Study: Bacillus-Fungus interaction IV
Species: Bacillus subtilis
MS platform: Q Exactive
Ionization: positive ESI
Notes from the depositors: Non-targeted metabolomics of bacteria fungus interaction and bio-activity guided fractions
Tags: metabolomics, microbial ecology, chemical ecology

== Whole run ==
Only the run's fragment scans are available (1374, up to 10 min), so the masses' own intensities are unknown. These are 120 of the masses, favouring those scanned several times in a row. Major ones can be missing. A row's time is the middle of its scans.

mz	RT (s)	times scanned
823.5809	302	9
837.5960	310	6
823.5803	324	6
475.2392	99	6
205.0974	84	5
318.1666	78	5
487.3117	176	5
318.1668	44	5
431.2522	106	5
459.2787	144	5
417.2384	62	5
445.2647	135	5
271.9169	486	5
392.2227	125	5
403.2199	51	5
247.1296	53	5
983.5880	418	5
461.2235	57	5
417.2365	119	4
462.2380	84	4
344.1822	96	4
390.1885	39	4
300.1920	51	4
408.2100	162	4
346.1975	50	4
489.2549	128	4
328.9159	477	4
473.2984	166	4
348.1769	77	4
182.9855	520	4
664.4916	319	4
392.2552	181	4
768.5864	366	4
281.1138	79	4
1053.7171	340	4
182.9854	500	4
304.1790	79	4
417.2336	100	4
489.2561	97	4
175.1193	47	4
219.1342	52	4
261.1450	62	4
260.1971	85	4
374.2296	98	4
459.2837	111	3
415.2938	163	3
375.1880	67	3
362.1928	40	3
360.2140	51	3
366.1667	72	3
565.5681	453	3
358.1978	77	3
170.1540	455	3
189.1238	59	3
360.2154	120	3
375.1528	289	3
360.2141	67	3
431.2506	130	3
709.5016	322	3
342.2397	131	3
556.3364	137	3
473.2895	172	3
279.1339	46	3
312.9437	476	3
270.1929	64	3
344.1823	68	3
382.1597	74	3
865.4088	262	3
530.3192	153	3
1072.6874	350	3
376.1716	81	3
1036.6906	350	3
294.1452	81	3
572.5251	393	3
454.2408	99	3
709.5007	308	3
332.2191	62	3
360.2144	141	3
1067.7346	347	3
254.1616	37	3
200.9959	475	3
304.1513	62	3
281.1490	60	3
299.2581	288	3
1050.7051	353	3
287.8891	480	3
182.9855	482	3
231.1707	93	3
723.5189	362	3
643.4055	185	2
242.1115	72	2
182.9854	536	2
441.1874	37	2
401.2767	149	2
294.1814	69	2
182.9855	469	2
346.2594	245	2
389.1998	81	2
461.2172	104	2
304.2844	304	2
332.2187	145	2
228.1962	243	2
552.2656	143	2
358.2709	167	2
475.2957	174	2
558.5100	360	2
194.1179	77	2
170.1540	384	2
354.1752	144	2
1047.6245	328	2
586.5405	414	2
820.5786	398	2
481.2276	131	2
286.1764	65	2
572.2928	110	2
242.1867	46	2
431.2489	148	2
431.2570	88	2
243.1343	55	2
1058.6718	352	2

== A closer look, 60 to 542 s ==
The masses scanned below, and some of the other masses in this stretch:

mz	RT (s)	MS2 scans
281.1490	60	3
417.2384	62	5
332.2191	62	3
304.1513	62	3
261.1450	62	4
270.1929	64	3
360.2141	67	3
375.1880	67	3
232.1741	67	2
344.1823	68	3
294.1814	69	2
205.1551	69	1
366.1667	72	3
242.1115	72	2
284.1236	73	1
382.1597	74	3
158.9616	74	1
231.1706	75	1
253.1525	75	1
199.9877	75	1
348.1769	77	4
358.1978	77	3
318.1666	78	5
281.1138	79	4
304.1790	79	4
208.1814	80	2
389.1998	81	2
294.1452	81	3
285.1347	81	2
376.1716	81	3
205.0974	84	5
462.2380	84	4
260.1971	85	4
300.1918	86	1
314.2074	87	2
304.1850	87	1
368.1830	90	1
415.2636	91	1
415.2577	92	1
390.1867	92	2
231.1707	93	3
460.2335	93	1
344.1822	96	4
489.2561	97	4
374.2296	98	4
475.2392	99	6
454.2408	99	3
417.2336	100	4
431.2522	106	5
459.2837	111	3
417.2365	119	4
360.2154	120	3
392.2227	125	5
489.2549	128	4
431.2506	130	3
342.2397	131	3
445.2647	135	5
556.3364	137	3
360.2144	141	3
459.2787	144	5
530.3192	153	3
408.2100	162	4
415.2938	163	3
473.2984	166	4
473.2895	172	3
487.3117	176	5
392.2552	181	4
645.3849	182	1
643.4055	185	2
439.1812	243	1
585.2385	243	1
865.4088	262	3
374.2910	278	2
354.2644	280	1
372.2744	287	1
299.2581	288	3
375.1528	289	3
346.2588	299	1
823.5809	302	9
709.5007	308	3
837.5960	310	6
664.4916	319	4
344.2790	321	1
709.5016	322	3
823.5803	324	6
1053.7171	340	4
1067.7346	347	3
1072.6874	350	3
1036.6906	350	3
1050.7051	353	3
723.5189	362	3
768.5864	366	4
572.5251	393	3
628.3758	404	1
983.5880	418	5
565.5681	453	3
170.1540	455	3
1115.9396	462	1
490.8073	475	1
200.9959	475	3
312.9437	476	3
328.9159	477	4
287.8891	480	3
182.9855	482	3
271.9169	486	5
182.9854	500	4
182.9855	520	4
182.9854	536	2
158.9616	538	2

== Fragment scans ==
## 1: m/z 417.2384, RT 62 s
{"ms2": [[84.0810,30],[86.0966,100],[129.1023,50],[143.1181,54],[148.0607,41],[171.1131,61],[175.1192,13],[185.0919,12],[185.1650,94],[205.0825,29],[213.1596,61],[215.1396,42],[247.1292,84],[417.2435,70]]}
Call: Fragments with one fitting formula: 143.1181 C7H15N2O+, 86.0966 C5H12N+, 84.0810 C5H10N+. Often a marker: 86.0966 (leucine or isoleucine immonium), 84.0810 (lysine or pipecolate immonium); isomers are possible. Formula candidates: C23H33N2O5+ 0.48.

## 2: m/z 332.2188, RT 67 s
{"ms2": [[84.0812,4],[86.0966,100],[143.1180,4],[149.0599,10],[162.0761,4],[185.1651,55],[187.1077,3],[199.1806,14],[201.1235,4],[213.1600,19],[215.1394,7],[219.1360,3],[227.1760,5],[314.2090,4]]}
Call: [M+H]+ of C15H29N3O5; a weak lead is Leu-Val-Thr, CC(C)CC(N)C(=O)NC(C(=O)NC(C(=O)O)C(C)O)C(C)C or something close to it. Likely class: Polypeptides.
Possible structures for C15H29N3O5 [M+H]+ (probability):
- Leu-Val-Thr, CC(C)CC(N)C(=O)NC(C(=O)NC(C(=O)O)C(C)O)C(C)C (0.09)
- Val-Leu-Thr, CC(C)CC(NC(=O)C(N)C(C)C)C(=O)NC(C(=O)O)C(C)O (0.05)
- Ile-Val-Thr, CCC(C)C(N)C(=O)NC(C(=O)NC(C(=O)O)C(C)O)C(C)C (0.04)
- other (0.82)
Assigned peaks:
- 314.2090 C15H28N3O4+ (H2O lost)
- 227.1760 C12H23N2O2+ (C3H7NO3 lost)
- 215.1394 C10H19N2O3+ (C5H11NO2 lost)
- 213.1600 C11H21N2O2+ (C4H9NO3 lost)
- 201.1235 C9H17N2O3+ (C6H13NO2 lost)
- 199.1806 C11H23N2O+ (C4H7NO4 lost)
- 185.1651 C10H21N2O+ (C5H9NO4 lost)
- 162.0761 C6H12NO4+ (C9H18N2O lost)
- 149.0599 C9H9O2+
- 143.1180 C7H15N2O+ (C8H15NO4 lost)
- 86.0966 C5H12N+

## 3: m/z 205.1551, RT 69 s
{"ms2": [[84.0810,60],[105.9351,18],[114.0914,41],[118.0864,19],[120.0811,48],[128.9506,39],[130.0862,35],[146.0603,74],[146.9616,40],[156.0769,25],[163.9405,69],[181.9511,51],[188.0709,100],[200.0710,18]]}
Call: Best ion formula, uncertain: C9H21N2O3+. A better scan would help confirm this. Some main peaks are unassigned, so the spectrum may be mixed.

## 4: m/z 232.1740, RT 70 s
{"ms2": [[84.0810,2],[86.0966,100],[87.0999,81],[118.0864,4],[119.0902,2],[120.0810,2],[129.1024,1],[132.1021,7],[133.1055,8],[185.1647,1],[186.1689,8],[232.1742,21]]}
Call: Likely H-Ile-Val-OH, CCC(C)C(N)C(=O)NC(C(=O)O)C(C)C or a close isomer (C11H22N2O3, [M+H]+). Likely class: Carboxylic acids and derivatives. What was isolated is the M+1 isotope of that ion.

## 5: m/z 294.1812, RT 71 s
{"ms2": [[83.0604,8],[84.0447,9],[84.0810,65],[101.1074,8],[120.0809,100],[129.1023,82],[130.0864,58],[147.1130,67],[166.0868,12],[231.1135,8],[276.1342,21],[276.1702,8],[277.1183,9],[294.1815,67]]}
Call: Likely phenylalanyllysine, NCCCCC(NC(=O)C(N)Cc1ccccc1)C(=O)O or a close isomer (C15H23N3O3, [M+H]+). Likely class: Carboxylic acids and derivatives.
Assigned peaks:
- 294.1815 precursor
- 276.1702 C15H22N3O2+ (H2O lost)
- 231.1135 C13H15N2O2+
- 166.0868 C9H12NO2+ (C6H12N2O lost)
- 147.1130 C6H15N2O2+ (C9H9NO lost)
- 130.0864 C6H12NO2+ (C9H12N2O lost)
- 129.1023 C6H13N2O+ (C9H11NO2 lost)
- 120.0809 C8H10N+ (C7H14N2O3 lost)
- 101.1074 C5H13N2+ (C10H11NO3 lost)
- 84.0810 C5H10N+
- 84.0447 C4H6NO+
- 83.0604 C4H7N2+

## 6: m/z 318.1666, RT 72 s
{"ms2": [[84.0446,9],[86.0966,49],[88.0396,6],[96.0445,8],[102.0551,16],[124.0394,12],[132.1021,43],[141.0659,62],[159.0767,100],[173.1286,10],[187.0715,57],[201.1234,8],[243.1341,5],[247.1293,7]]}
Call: [M+H]+ of C13H23N3O6; a weak lead is Gly-Glu-Leu, CC(C)CC(NC(=O)C(CCC(=O)O)NC(=O)CN)C(=O)O or something close to it. Likely class: Carboxylic acids and derivatives.
Possible structures for C13H23N3O6 [M+H]+ (probability):
- Gly-Glu-Leu, CC(C)CC(NC(=O)C(CCC(=O)O)NC(=O)CN)C(=O)O (0.33)
- Gly-Glu-Ile, CCC(C)C(NC(=O)C(CCC(=O)O)NC(=O)CN)C(=O)O (0.09)
- other (0.58)
Assigned peaks:
- 247.1293 C10H19N2O5+ (C3H5NO lost)
- 243.1341 C11H19N2O4+ (C2H5NO2 lost)
- 201.1234 C9H17N2O3+ (C4H7NO3 lost)
- 187.0715 C7H11N2O4+ (C6H13NO2 lost)
- 173.1286 C8H17N2O2+ (C5H7NO4 lost)
- 159.0767 C6H11N2O3+ (C7H13NO3 lost)
- 141.0659 C6H9N2O2+ (C7H15NO4 lost)
- 132.1021 C6H14NO2+ (C7H10N2O4 lost)
- 124.0394 C6H6NO2+ (C7H18N2O4 lost)
- 102.0551 C4H8NO2+
- 96.0445 C5H6NO+
- 88.0396 C3H6NO2+
- 86.0966 C5H12N+
- 84.0446 C4H6NO+

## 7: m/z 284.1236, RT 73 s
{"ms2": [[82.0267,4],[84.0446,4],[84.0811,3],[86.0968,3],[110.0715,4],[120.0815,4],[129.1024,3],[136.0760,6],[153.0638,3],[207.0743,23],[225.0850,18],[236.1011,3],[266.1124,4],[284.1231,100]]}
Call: Best ion formula, uncertain: C12H18N3O5+. The call may need more than this one scan.

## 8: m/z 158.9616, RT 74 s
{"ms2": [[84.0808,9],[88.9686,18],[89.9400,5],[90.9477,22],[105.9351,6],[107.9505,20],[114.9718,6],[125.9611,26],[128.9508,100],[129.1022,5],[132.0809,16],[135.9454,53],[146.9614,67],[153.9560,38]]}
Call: Reads as salt cluster ion.

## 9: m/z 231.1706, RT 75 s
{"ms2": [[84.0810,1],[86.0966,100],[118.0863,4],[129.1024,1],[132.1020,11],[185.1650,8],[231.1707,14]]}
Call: [M+H]+ of C11H22N2O3; a weak lead is H-Ile-Val-OH, CCC(C)C(N)C(=O)NC(C(=O)O)C(C)C or something close to it. Likely class: Carboxylic acids and derivatives.
Possible structures for C11H22N2O3 [M+H]+ (probability):
- H-Ile-Val-OH, CCC(C)C(N)C(=O)NC(C(=O)O)C(C)C (0.44)
- Leucylvaline, CC(C)CC(N)C(=O)NC(C(=O)O)C(C)C (0.06)
- other (0.50)
Assigned peaks:
- 231.1707 precursor
- 185.1650 C10H21N2O+ (CH2O2 lost)
- 132.1020 C6H14NO2+ (C5H9NO lost)
- 86.0966 C5H12N+ (C6H11NO3 lost)

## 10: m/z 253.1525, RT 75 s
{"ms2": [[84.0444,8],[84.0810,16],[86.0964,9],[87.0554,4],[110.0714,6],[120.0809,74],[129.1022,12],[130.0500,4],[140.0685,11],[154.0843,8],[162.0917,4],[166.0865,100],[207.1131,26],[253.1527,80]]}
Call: Elutes with scan 9, and the two masses fit one molecule, C11H22N2O3, as [M+H]+ there and [M+Na]+ here. So this ion is probably C11H22N2NaO3+.
Assigned peaks:
- 253.1527 precursor
- 166.0865 C9H12NO2+
- 162.0917 C10H12NO+
- 154.0843 C6H13NNaO2+ (C5H9NO lost)
- 140.0685 C5H11NNaO2+ (C6H11NO lost)
- 130.0500 C5H8NO3+ (C6H14NNa lost)
- 129.1022 C6H13N2O+ (C5H9NaO2 lost)
- 120.0809 C8H10N+
- 86.0964 C5H12N+ (C6H10NNaO3 lost)
- 84.0810 C5H10N+ (C6H12NNaO3 lost)
- 84.0444 C4H6NO+ (C7H16NNaO2 lost)

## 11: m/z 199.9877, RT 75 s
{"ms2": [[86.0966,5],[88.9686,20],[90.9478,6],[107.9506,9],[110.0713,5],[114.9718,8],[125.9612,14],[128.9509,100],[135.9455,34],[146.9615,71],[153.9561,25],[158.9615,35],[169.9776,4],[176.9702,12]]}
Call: Reads as inorganic or metal-containing ion.

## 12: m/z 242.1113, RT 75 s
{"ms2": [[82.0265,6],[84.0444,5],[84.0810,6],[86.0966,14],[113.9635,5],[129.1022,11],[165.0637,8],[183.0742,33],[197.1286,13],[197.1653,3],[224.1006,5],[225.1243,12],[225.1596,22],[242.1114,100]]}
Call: Best ion formula, uncertain: C8H17N3NaO4+.
Possible structures for C8H17N3O4 [M+Na]+ (probability):
- CC(N)C(=O)NC(CO)C(O)C(N)C=O (0.10)
- other (0.90)
Assigned peaks:
- 242.1114 precursor
- 224.1006 C8H15N3NaO3+ (H2O lost)
- 183.0742 C6H12N2NaO3+ (C2H5NO lost)
- 165.0637 C6H10N2NaO2+ (C2H7NO2 lost)
- 129.1022 C6H13N2O+ (C2H4NNaO3 lost)
- 86.0966 C5H12N+ (C3H5N2NaO4 lost)
- 84.0810 C5H10N+ (C3H7N2NaO4 lost)
- 84.0444 C4H6NO+ (C4H11N2NaO3 lost)
- 82.0265 C2H5NNaO+ (C6H12N2O3 lost)

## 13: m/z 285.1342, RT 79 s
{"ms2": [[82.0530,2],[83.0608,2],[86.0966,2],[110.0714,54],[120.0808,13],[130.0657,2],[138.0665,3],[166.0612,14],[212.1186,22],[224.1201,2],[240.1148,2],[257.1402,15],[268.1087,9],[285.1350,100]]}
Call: Likely CYCLO(-HIS-PHE), O=C1NC(Cc2cnc[nH]2)C(=O)NC1Cc1ccccc1 or a close isomer (C15H16N4O2, [M+H]+). Likely class: Carboxylic acids and derivatives.
Assigned peaks:
- 285.1350 precursor
- 268.1087 C15H14N3O2+ (NH3 lost)
- 257.1402 C14H17N4O+ (CO lost)
- 212.1186 C13H14N3+ (C2H3NO2 lost)
- 166.0612 C7H8N3O2+ (C8H9N lost)
- 138.0665 C6H8N3O+ (C9H9NO lost)
- 120.0808 C8H10N+ (C7H7N3O2 lost)
- 110.0714 C5H8N3+ (C10H9NO2 lost)
- 86.0966 C5H12N+ (C10H5N3O2 lost)

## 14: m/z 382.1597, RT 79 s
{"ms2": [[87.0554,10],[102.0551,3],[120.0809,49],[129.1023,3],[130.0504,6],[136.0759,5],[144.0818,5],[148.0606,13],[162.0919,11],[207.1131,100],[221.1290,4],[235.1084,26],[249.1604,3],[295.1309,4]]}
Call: Likely Ser-Phe-Glu, NC(CO)C(=O)NC(Cc1ccccc1)C(=O)NC(CCC(=O)O)C(=O)O or a close isomer (C17H23N3O7, [M+H]+). Likely class: Polypeptides.
Assigned peaks:
- 235.1084 C12H15N2O3+ (C5H9NO4 lost)
- 221.1290 C12H17N2O2+ (C5H7NO5 lost)
- 207.1131 C11H15N2O2+ (C6H9NO5 lost)
- 162.0919 C10H12NO+
- 148.0606 C5H10NO4+
- 144.0818 C10H10N+
- 136.0759 C8H10NO+
- 130.0504 C5H8NO3+
- 120.0809 C8H10N+
- 87.0554 C3H7N2O+

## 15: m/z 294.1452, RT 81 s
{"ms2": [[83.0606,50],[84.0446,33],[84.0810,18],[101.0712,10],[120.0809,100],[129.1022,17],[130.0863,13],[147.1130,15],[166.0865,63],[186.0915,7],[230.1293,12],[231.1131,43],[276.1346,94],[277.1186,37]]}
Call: [M+H]+ of C14H19N3O4; a weak lead is Gln-Phe, NC(=O)CCC(N)C(=O)NC(Cc1ccccc1)C(=O)O or something close to it. Likely class: Carboxylic acids and derivatives.
Assigned peaks:
- 277.1186 C14H17N2O4+ (NH3 lost)
- 276.1346 C14H18N3O3+ (H2O lost)
- 231.1131 C13H15N2O2+ (CH5NO2 lost)
- 230.1293 C13H16N3O+ (CH2O2 + H2O lost)
- 186.0915 C12H12NO+ (C2H8N2O3 lost)
- 166.0865 C9H12NO2+ (C5H8N2O2 lost)
- 147.1130 C6H15N2O2+ (C8H5NO2 lost)
- 130.0863 C6H12NO2+ (C8H8N2O2 lost)
- 129.1022 C6H13N2O+ (C8H7NO3 lost)
- 120.0809 C8H10N+ (C6H10N2O4 lost)
- 101.0712 C4H9N2O+ (C10H11NO3 lost)
- 84.0810 C5H10N+
- 84.0446 C4H6NO+
- 83.0606 C4H7N2+

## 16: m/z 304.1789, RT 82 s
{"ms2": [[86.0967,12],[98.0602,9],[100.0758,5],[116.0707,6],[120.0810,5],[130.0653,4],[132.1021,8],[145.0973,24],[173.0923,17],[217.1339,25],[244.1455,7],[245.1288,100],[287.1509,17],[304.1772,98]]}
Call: Best ion formula, uncertain: C15H22N5O2+.
Possible structures for C15H21N5O2 [M+H]+ (probability):
- N=C(N)NCCCC1NC(=O)C(Cc2ccccc2)NC1=O (0.17)
- other (0.83)
Assigned peaks:
- 304.1772 precursor
- 287.1509 C15H19N4O2+ (NH3 lost)
- 245.1288 C14H17N2O2+ (CH5N3 lost)
- 244.1455 C14H18N3O+ (CH4N2O lost)
- 217.1339 C13H17N2O+ (C2H5N3O lost)
- 145.0973 C6H13N2O2+ (C9H9N3 lost)
- 132.1021 C6H14NO2+ (C9H8N4 lost)
- 130.0653 C9H8N+ (C6H14N4O2 lost)
- 120.0810 C8H10N+ (C7H12N4O2 lost)
- 116.0707 C5H10NO2+ (C10H12N4 lost)
- 100.0758 C5H10NO+
- 98.0602 C5H8NO+
- 86.0967 C5H12N+

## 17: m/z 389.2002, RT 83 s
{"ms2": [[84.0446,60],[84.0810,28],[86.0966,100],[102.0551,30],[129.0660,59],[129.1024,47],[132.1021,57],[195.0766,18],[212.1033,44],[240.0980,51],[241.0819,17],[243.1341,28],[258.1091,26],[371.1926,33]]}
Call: Fragments with one fitting formula: 132.1021 C6H14NO2+, 129.1024 C6H13N2O+, 129.0660 C5H9N2O2+, 102.0551 C4H8NO2+, 86.0966 C5H12N+, 84.0810 C5H10N+, 84.0446 C4H6NO+. Often a marker: 86.0966 (leucine or isoleucine immonium), 84.0810 (lysine or pipecolate immonium), 84.0446 (glutamate or glutamine fragment); isomers are possible. Formula candidates: C14H30N4NaO7+ 0.09.

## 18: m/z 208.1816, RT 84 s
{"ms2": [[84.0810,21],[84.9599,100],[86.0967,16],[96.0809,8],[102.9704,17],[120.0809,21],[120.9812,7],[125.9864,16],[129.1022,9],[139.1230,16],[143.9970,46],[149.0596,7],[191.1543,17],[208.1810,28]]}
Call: Losses from the precursor: NH3 to 191.1543. Fragments with one fitting formula: 139.1230 C8H15N2+, 120.0809 C8H10N+, 96.0809 C6H10N+, 86.0967 C5H12N+, 84.0810 C5H10N+. Often a marker: 120.0809 (phenylalanine immonium), 86.0967 (leucine or isoleucine immonium), 84.0810 (lysine or pipecolate immonium); isomers are possible.

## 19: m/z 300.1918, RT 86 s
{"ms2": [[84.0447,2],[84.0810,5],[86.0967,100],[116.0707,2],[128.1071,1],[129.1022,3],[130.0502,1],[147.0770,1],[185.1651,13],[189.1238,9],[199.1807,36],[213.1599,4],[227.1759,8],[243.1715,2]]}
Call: [M+H]+ of C14H25N3O4; a weak lead is Ala-Pro-Ile, CCC(C)C(NC(=O)C1CCCN1C(=O)C(C)N)C(=O)O or something close to it. A better scan would help confirm this.
Possible structures for C14H25N3O4 [M+H]+ (probability):
- Ala-Pro-Ile, CCC(C)C(NC(=O)C1CCCN1C(=O)C(C)N)C(=O)O (0.24)
- Ala-Ile-Pro, CCC(C)C(NC(=O)C(C)N)C(=O)N1CCCC1C(=O)O (0.07)
- Ala-Pro-Leu, CC(C)CC(NC(=O)C1CCCN1C(=O)C(C)N)C(=O)O (0.05)
- Ala-Leu-Pro, CC(C)CC(NC(=O)C(C)N)C(=O)N1CCCC1C(=O)O (0.03)
- other (0.61)
Assigned peaks:
- 227.1759 C12H23N2O2+ (C2H3NO2 lost)
- 213.1599 C11H21N2O2+ (C3H5NO2 lost)
- 199.1807 C11H23N2O+ (C3H3NO3 lost)
- 189.1238 C8H17N2O3+ (C6H9NO lost)
- 185.1651 C10H21N2O+ (C4H5NO3 lost)
- 86.0967 C5H12N+
- 84.0810 C5H10N+

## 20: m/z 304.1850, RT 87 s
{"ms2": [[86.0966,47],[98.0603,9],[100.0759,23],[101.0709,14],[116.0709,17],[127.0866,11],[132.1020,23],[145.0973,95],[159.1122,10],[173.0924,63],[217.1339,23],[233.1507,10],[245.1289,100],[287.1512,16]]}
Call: Fragments with one fitting formula: 145.0973 C6H13N2O2+, 116.0709 C5H10NO2+, 101.0709 C4H9N2O+, 100.0759 C5H10NO+, 98.0603 C5H8NO+, 86.0966 C5H12N+. Often a marker: 86.0966 (leucine or isoleucine immonium); isomers are possible.

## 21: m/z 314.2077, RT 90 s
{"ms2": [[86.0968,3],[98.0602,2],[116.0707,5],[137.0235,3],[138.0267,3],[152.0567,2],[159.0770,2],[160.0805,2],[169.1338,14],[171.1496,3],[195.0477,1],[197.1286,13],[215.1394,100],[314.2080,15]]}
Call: Likely Val-Pro-Val, CC(C)C(N)C(=O)N1CCCC1C(=O)NC(C(=O)O)C(C)C or a close isomer (C15H27N3O4, [M+H]+).
Assigned peaks:
- 314.2080 precursor
- 215.1394 C10H19N2O3+ (C5H9NO lost)
- 197.1286 C10H17N2O2+ (C5H11NO2 lost)
- 169.1338 C9H17N2O+ (C6H11NO3 lost)
- 116.0707 C5H10NO2+ (C10H18N2O2 lost)

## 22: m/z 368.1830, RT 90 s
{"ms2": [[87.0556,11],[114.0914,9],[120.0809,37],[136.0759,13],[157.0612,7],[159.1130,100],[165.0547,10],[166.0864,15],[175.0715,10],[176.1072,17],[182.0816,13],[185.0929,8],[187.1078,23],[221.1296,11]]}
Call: [M+H]+ of C17H25N3O6; a weak lead is Ser-Val-Tyr, CC(C)C(NC(=O)C(N)CO)C(=O)NC(Cc1ccc(O)cc1)C(=O)O or something close to it.
Possible structures for C17H25N3O6 [M+H]+ (probability):
- Ser-Val-Tyr, CC(C)C(NC(=O)C(N)CO)C(=O)NC(Cc1ccc(O)cc1)C(=O)O (0.32)
- Val-Ser-Tyr, CC(C)C(N)C(=O)NC(CO)C(=O)NC(Cc1ccc(O)cc1)C(=O)O (0.09)
- other (0.59)
Assigned peaks:
- 221.1296 C12H17N2O2+ (C5H9NO4 lost)
- 187.1078 C8H15N2O3+ (C9H11NO3 lost)
- 185.0929 C8H13N2O3+ (C9H13NO3 lost)
- 182.0816 C9H12NO3+ (C8H14N2O3 lost)
- 176.1072 C11H14NO+ (C6H12N2O5 lost)
- 175.0715 C6H11N2O4+ (C11H15NO2 lost)
- 166.0864 C9H12NO2+
- 165.0547 C9H9O3+
- 159.1130 C7H15N2O2+
- 157.0612 C6H9N2O3+
- 136.0759 C8H10NO+
- 120.0809 C8H10N+
- 114.0914 C6H12NO+
- 87.0556 C3H7N2O+

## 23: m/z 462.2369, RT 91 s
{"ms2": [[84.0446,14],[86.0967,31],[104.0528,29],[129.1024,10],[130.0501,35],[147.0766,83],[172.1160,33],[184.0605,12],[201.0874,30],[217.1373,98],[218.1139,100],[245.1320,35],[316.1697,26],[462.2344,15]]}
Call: Likely formula C19H35N5O6S ([M+H]+, ion C19H36N5O6S+).
Assigned peaks:
- 462.2344 precursor
- 316.1697 C14H26N3O3S+ (C5H10N2O3 lost)
- 218.1139 C8H16N3O4+
- 217.1373 C10H21N2OS+
- 201.0874 C8H13N2O4+
- 184.0605 C8H10NO4+
- 172.1160 C9H18NS+
- 147.0766 C5H11N2O3+
- 130.0501 C5H8NO3+
- 129.1024 C6H13N2O+
- 104.0528 C4H10NS+
- 86.0967 C5H12N+
- 84.0446 C4H6NO+

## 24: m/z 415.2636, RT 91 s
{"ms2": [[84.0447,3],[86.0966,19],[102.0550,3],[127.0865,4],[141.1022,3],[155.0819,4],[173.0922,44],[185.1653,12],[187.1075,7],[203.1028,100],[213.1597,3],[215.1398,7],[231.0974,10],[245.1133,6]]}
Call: Fragments with one fitting formula: 173.0922 C7H13N2O3+, 86.0966 C5H12N+. Often a marker: 86.0966 (leucine or isoleucine immonium); isomers are possible.

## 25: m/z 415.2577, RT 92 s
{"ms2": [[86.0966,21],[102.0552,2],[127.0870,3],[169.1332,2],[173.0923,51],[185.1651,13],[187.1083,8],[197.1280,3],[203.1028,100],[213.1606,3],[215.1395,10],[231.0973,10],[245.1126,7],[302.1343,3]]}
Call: Fragments with one fitting formula: 173.0923 C7H13N2O3+, 86.0966 C5H12N+. Often a marker: 86.0966 (leucine or isoleucine immonium); isomers are possible.

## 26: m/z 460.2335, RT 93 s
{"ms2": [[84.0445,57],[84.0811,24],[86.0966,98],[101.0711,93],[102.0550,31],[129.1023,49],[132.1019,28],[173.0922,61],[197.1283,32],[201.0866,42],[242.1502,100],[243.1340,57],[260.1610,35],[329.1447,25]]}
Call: Fragments with one fitting formula: 173.0922 C7H13N2O3+, 102.0550 C4H8NO2+, 101.0711 C4H9N2O+, 86.0966 C5H12N+, 84.0811 C5H10N+, 84.0445 C4H6NO+. Often a marker: 86.0966 (leucine or isoleucine immonium), 84.0811 (lysine or pipecolate immonium), 84.0445 (glutamate or glutamine fragment); isomers are possible.

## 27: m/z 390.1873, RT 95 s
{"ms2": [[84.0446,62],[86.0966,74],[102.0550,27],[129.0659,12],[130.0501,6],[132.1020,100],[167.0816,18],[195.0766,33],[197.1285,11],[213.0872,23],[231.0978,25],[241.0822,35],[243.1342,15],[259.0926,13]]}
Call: [M+H]+ of C16H27N3O8; a weak lead is Glu-Glu-Leu, CC(C)CC(NC(=O)C(CCC(=O)O)NC(=O)C(N)CCC(=O)O)C(=O)O or something close to it. Likely class: Polypeptides.
Possible structures for C16H27N3O8 [M+H]+ (probability):
- Glu-Glu-Leu, CC(C)CC(NC(=O)C(CCC(=O)O)NC(=O)C(N)CCC(=O)O)C(=O)O (0.34)
- Glu-Glu-Ile, CCC(C)C(NC(=O)C(CCC(=O)O)NC(=O)C(N)CCC(=O)O)C(=O)O (0.10)
- other (0.56)
Assigned peaks:
- 259.0926 C10H15N2O6+ (C6H13NO2 lost)
- 243.1342 C11H19N2O4+ (C5H9NO4 lost)
- 241.0822 C10H13N2O5+ (C6H15NO3 lost)
- 231.0978 C9H15N2O5+ (C7H13NO3 lost)
- 213.0872 C9H13N2O4+ (C7H15NO4 lost)
- 197.1285 C10H17N2O2+ (C6H11NO6 lost)
- 195.0766 C9H11N2O3+ (C7H17NO5 lost)
- 167.0816 C8H11N2O2+
- 132.1020 C6H14NO2+
- 130.0501 C5H8NO3+
- 129.0659 C5H9N2O2+
- 102.0550 C4H8NO2+
- 86.0966 C5H12N+
- 84.0446 C4H6NO+

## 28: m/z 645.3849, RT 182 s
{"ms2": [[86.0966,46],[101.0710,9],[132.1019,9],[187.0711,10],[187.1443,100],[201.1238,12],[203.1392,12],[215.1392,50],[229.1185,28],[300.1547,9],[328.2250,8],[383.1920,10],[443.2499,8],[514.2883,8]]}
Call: Likely formula C29H52N6O10 ([M+H]+, ion C29H53N6O10+). Likely class: Carboxylic acids and derivatives.
Assigned peaks:
- 514.2883 C23H40N5O8+ (C6H13NO2 lost)
- 443.2499 C20H35N4O7+
- 300.1547 C13H22N3O5+
- 229.1185 C10H17N2O4+
- 215.1392 C10H19N2O3+
- 203.1392 C9H19N2O3+
- 201.1238 C9H17N2O3+
- 187.1443 C9H19N2O2+
- 187.0711 C7H11N2O4+
- 132.1019 C6H14NO2+
- 101.0710 C4H9N2O+
- 86.0966 C5H12N+

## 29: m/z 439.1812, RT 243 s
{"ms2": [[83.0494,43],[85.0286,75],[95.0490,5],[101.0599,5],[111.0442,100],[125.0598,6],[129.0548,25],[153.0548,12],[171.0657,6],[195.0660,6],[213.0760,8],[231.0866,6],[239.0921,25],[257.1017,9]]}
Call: Best ion formula, uncertain: C18H31O12+.
Assigned peaks:
- 257.1017 C12H17O6+ (C6H14O6 lost)
- 239.0921 C12H15O5+
- 231.0866 C10H15O6+
- 213.0760 C10H13O5+
- 195.0660 C10H11O4+
- 171.0657 C8H11O4+
- 153.0548 C8H9O3+
- 129.0548 C6H9O3+
- 125.0598 C7H9O2+
- 111.0442 C6H7O2+
- 101.0599 C5H9O2+
- 95.0490 C6H7O+
- 85.0286 C4H5O2+
- 83.0494 C5H7O+

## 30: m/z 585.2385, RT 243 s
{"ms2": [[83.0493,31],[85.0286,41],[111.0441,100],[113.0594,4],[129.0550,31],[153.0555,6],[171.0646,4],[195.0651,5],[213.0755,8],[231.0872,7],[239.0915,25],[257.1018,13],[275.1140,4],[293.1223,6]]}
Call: Best ion formula, uncertain: C24H41O16+.
Assigned peaks:
- 293.1223 C12H21O8+
- 275.1140 C12H19O7+
- 257.1018 C12H17O6+
- 239.0915 C12H15O5+
- 231.0872 C10H15O6+
- 213.0755 C10H13O5+
- 195.0651 C10H11O4+
- 171.0646 C8H11O4+
- 153.0555 C8H9O3+
- 129.0550 C6H9O3+
- 113.0594 C6H9O2+
- 111.0441 C6H7O2+
- 85.0286 C4H5O2+
- 83.0493 C5H7O+

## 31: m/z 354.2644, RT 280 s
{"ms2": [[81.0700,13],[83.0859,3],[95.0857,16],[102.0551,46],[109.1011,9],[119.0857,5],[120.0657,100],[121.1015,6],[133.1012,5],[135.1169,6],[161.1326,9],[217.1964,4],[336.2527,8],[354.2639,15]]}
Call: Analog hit: FA 18:2 amide of threonine | [M+H]+ | delta -28.0313 | -C2H4. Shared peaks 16, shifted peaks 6. Ion C20H36NO4+, neutral C20H35NO4. Reads as C2H4 fewer (chain two carbons shorter).
Assigned peaks:
- 354.2639 precursor
- 336.2527 C20H34NO3+ (H2O lost)
- 217.1964 C16H25+ (C4H11NO4 lost)
- 161.1326 C12H17+ (C8H19NO4 lost)
- 135.1169 C10H15+
- 133.1012 C10H13+
- 121.1015 C9H13+
- 120.0657 C4H10NO3+
- 119.0857 C9H11+
- 109.1011 C8H13+
- 102.0551 C4H8NO2+
- 95.0857 C7H11+
- 83.0859 C6H11+
- 81.0700 C6H9+

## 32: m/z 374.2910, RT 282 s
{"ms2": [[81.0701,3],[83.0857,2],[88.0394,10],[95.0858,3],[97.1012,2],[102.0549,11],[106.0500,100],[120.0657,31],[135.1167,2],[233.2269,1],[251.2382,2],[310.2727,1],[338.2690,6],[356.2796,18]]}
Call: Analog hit: Ser-C17:0 | CCCCCCCCCCCCCCCCC(=O)NC(CO)C(=O)O | [M+H]+ | delta +15.9949 | +O. (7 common, 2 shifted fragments) So [M+H]+ of C20H39NO5. The link is tentative.
Assigned peaks:
- 356.2796 C20H38NO4+ (H2O lost)
- 310.2727 C19H36NO2+ (CH2O2 + H2O lost)
- 106.0500 C3H8NO3+
- 97.1012 C7H13+
- 95.0858 C7H11+
- 88.0394 C3H6NO2+
- 83.0857 C6H11+
- 81.0701 C6H9+

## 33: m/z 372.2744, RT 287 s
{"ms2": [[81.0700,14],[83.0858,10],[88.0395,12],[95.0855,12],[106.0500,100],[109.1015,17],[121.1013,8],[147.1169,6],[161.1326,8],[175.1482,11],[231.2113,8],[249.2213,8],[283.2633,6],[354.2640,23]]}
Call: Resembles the [M+H]+ spectrum of FA 15:1 amide of serine (m/z 328.2482); the precursor differs by +C2H4O. (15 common, 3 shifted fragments) So [M+H]+ of C20H37NO5. The link is tentative.
Assigned peaks:
- 354.2640 C20H36NO4+ (H2O lost)
- 249.2213 C17H29O+ (C3H9NO4 lost)
- 121.1013 C9H13+
- 109.1015 C8H13+
- 106.0500 C3H8NO3+
- 95.0855 C7H11+
- 88.0395 C3H6NO2+
- 83.0858 C6H11+
- 81.0700 C6H9+

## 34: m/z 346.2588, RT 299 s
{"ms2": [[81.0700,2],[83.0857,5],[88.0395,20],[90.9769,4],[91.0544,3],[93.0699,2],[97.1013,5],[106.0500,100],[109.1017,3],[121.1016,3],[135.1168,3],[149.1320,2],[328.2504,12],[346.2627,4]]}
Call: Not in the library, but it fragments like 3-hydroxyhexadecanoyl serine (CCCCCCCCCCCCCC(O)CC(=O)NC(CO)C(=O)O) offset by -14.0157 = -CH2. (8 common, 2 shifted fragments) That gives C18H35NO5 ([M+H]+). Likely change: one CH2 fewer (demethylated form or lower homolog). Treat the relationship as a lead only.
Assigned peaks:
- 346.2627 precursor
- 328.2504 C18H34NO4+ (H2O lost)
- 149.1320 C11H17+
- 135.1168 C10H15+
- 121.1016 C9H13+
- 109.1017 C8H13+
- 106.0500 C3H8NO3+
- 97.1013 C7H13+
- 93.0699 C7H9+
- 88.0395 C3H6NO2+
- 83.0857 C6H11+
- 81.0700 C6H9+

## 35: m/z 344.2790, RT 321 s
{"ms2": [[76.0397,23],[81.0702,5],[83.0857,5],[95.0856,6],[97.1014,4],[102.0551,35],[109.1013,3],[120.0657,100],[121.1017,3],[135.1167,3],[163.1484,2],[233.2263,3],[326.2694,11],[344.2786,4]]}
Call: Composition C19H38NO4+; not identified further. Likely class: Carboxylic acids and derivatives.
Assigned peaks:
- 344.2786 precursor
- 326.2694 C19H36NO3+ (H2O lost)
- 120.0657 C4H10NO3+
- 102.0551 C4H8NO2+
- 97.1014 C7H13+
- 95.0856 C7H11+
- 83.0857 C6H11+
- 81.0702 C6H9+
- 76.0397 C2H6NO2+

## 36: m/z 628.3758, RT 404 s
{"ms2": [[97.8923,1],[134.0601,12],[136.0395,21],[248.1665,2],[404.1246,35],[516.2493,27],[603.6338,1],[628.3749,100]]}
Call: Bemotrizinol, C38H49N3O5, [M+H]+, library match (level 2). SMILES C(C)CCC(CC)COc1ccc(-c2nc(-c3ccc(OC)cc3)nc(-c3ccc(OCC(CC)CCCC)cc3O)n2)c(O)c1. Belongs to Phenol ethers.
Assigned peaks:
- 628.3749 precursor
- 516.2493 C30H34N3O5+ (C8H16 lost)
- 404.1246 C22H18N3O5+
- 136.0395 C7H6NO2+
- 134.0601 C8H8NO+

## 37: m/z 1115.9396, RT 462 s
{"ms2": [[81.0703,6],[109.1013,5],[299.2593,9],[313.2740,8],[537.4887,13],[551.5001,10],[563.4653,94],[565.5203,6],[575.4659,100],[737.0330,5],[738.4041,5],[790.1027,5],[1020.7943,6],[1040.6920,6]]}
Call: Fragments with one fitting formula: 109.1013 C8H13+, 81.0703 C6H9+.

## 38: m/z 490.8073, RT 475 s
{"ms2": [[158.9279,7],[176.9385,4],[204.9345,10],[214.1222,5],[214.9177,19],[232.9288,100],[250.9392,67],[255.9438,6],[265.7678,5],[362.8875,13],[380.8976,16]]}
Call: Reads as inorganic or metal-containing ion.

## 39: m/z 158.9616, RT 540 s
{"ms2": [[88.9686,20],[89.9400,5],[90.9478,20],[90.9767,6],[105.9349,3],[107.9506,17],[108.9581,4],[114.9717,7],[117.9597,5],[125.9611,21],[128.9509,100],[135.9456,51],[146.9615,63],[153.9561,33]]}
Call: Reads as salt cluster ion.

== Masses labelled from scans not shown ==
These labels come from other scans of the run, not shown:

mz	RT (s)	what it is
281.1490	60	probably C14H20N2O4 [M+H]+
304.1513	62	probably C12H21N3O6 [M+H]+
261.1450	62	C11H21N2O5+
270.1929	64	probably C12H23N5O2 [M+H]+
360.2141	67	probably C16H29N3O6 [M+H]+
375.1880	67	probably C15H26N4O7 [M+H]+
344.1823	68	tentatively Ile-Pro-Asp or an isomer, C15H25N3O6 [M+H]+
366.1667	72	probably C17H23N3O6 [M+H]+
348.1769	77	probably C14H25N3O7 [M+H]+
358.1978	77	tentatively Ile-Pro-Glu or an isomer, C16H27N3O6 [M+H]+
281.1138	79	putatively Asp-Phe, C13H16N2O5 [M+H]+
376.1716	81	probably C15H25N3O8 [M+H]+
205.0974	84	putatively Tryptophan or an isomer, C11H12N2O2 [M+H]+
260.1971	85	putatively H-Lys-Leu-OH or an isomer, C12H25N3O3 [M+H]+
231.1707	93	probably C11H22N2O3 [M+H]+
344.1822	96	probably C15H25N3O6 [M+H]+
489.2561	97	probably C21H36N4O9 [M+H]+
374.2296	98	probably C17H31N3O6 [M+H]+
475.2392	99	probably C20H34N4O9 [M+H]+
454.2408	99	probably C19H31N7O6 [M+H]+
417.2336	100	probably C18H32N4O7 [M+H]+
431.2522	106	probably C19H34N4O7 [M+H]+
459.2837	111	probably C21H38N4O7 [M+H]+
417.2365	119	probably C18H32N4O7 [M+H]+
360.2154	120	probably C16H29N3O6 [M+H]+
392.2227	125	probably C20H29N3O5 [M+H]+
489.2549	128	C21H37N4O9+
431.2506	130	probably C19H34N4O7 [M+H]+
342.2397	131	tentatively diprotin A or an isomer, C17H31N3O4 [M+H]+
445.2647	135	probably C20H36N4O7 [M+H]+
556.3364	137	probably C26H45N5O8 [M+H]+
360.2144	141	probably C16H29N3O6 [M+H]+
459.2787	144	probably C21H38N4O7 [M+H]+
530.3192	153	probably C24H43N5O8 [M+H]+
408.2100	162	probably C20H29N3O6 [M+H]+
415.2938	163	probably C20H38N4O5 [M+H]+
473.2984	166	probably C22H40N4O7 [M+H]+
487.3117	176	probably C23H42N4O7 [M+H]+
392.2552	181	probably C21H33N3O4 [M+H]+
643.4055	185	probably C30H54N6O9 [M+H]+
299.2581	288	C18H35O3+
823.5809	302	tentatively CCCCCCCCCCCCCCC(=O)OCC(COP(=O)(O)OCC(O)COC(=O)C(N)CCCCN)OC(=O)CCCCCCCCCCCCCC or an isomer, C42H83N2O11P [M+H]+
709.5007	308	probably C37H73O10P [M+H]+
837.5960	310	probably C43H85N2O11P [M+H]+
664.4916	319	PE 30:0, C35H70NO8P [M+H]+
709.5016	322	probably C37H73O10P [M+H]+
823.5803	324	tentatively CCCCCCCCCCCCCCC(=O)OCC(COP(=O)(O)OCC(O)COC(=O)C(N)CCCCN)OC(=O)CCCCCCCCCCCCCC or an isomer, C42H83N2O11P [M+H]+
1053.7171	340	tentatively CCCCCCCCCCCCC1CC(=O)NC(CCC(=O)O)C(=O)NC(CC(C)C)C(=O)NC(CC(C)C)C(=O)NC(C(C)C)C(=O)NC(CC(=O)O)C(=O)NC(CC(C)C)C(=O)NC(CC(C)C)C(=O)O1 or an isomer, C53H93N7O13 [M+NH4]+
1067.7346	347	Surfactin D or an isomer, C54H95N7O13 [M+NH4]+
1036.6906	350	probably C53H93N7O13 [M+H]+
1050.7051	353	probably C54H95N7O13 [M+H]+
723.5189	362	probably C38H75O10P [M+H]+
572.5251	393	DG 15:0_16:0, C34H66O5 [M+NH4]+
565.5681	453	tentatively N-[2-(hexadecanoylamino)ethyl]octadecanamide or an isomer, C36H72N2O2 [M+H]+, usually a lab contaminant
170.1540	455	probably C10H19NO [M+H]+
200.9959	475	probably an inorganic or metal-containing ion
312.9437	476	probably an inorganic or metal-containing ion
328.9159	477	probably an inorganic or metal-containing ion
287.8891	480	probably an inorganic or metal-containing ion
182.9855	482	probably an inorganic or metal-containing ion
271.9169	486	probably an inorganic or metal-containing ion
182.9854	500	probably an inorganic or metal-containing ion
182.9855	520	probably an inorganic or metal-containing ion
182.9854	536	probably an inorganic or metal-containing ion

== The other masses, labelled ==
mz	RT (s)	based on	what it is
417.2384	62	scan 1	unknown
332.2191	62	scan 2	tentatively Leu-Val-Thr or an isomer, C15H29N3O5 [M+H]+
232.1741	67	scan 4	perhaps an isotope peak of C11H23N2O3+
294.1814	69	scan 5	likely phenylalanyllysine or an isomer, C15H23N3O3 [M+H]+
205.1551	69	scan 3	tentatively C9H21N2O3+ (the spectrum may be mixed)
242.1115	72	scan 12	tentatively C8H17N3NaO4+
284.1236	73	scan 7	tentatively C12H18N3O5+
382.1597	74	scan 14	likely Ser-Phe-Glu or an isomer, C17H23N3O7 [M+H]+
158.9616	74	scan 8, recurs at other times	probably a salt cluster ion (perhaps background, or a peak's tail)
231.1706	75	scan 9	tentatively H-Ile-Val-OH or an isomer, C11H22N2O3 [M+H]+
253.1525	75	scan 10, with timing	probably [M+Na]+ of the molecule that gives 231.1706 (tentatively H-Ile-Val-OH or an isomer)
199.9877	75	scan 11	probably an inorganic or metal-containing ion
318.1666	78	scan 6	tentatively Gly-Glu-Leu or an isomer, C13H23N3O6 [M+H]+
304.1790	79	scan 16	tentatively C15H22N5O2+
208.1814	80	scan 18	unknown
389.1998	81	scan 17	unknown
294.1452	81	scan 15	tentatively Gln-Phe or an isomer, C14H19N3O4 [M+H]+
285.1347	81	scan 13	likely CYCLO(-HIS-PHE) or an isomer, C15H16N4O2 [M+H]+
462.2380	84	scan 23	probably C19H35N5O6S [M+H]+
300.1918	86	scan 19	tentatively Ala-Pro-Ile or an isomer, C14H25N3O4 [M+H]+
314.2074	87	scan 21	likely Val-Pro-Val or an isomer, C15H27N3O4 [M+H]+
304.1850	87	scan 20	unknown
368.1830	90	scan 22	tentatively Ser-Val-Tyr or an isomer, C17H25N3O6 [M+H]+
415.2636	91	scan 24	unknown
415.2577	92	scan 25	unknown
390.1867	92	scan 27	tentatively Glu-Glu-Leu or an isomer, C16H27N3O8 [M+H]+
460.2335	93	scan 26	unknown
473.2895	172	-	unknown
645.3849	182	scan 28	probably C29H52N6O10 [M+H]+
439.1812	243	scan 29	tentatively C18H31O12+
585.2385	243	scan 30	tentatively C24H41O16+
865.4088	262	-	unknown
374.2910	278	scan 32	probably C20H39NO5 [M+H]+
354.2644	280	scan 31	probably C20H35NO4 [M+H]+
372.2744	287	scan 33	probably C20H37NO5 [M+H]+
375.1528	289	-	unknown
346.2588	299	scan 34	probably C18H35NO5 [M+H]+
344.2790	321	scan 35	C19H38NO4+
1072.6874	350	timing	probably [M+Na]+ of the molecule that gives 1067.7346 (Surfactin D or an isomer)
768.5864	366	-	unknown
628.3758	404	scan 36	putatively Bemotrizinol, C38H49N3O5 [M+H]+, usually a lab contaminant
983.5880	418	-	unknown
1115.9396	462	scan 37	unknown
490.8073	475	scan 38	probably an inorganic or metal-containing ion
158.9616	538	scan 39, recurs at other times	probably a salt cluster ion (perhaps background, or a peak's tail)

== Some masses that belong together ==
- At 75 s, 2 masses probably come from one molecule, tentatively H-Ile-Val-OH or an isomer (C11H22N2O3): 231.1706 [M+H]+ and 253.1525 [M+Na]+.
- At 347 s, 2 masses probably come from one molecule, Surfactin D or an isomer (C54H95N7O13): 1067.7346 [M+NH4]+ and 1072.6874 [M+Na]+.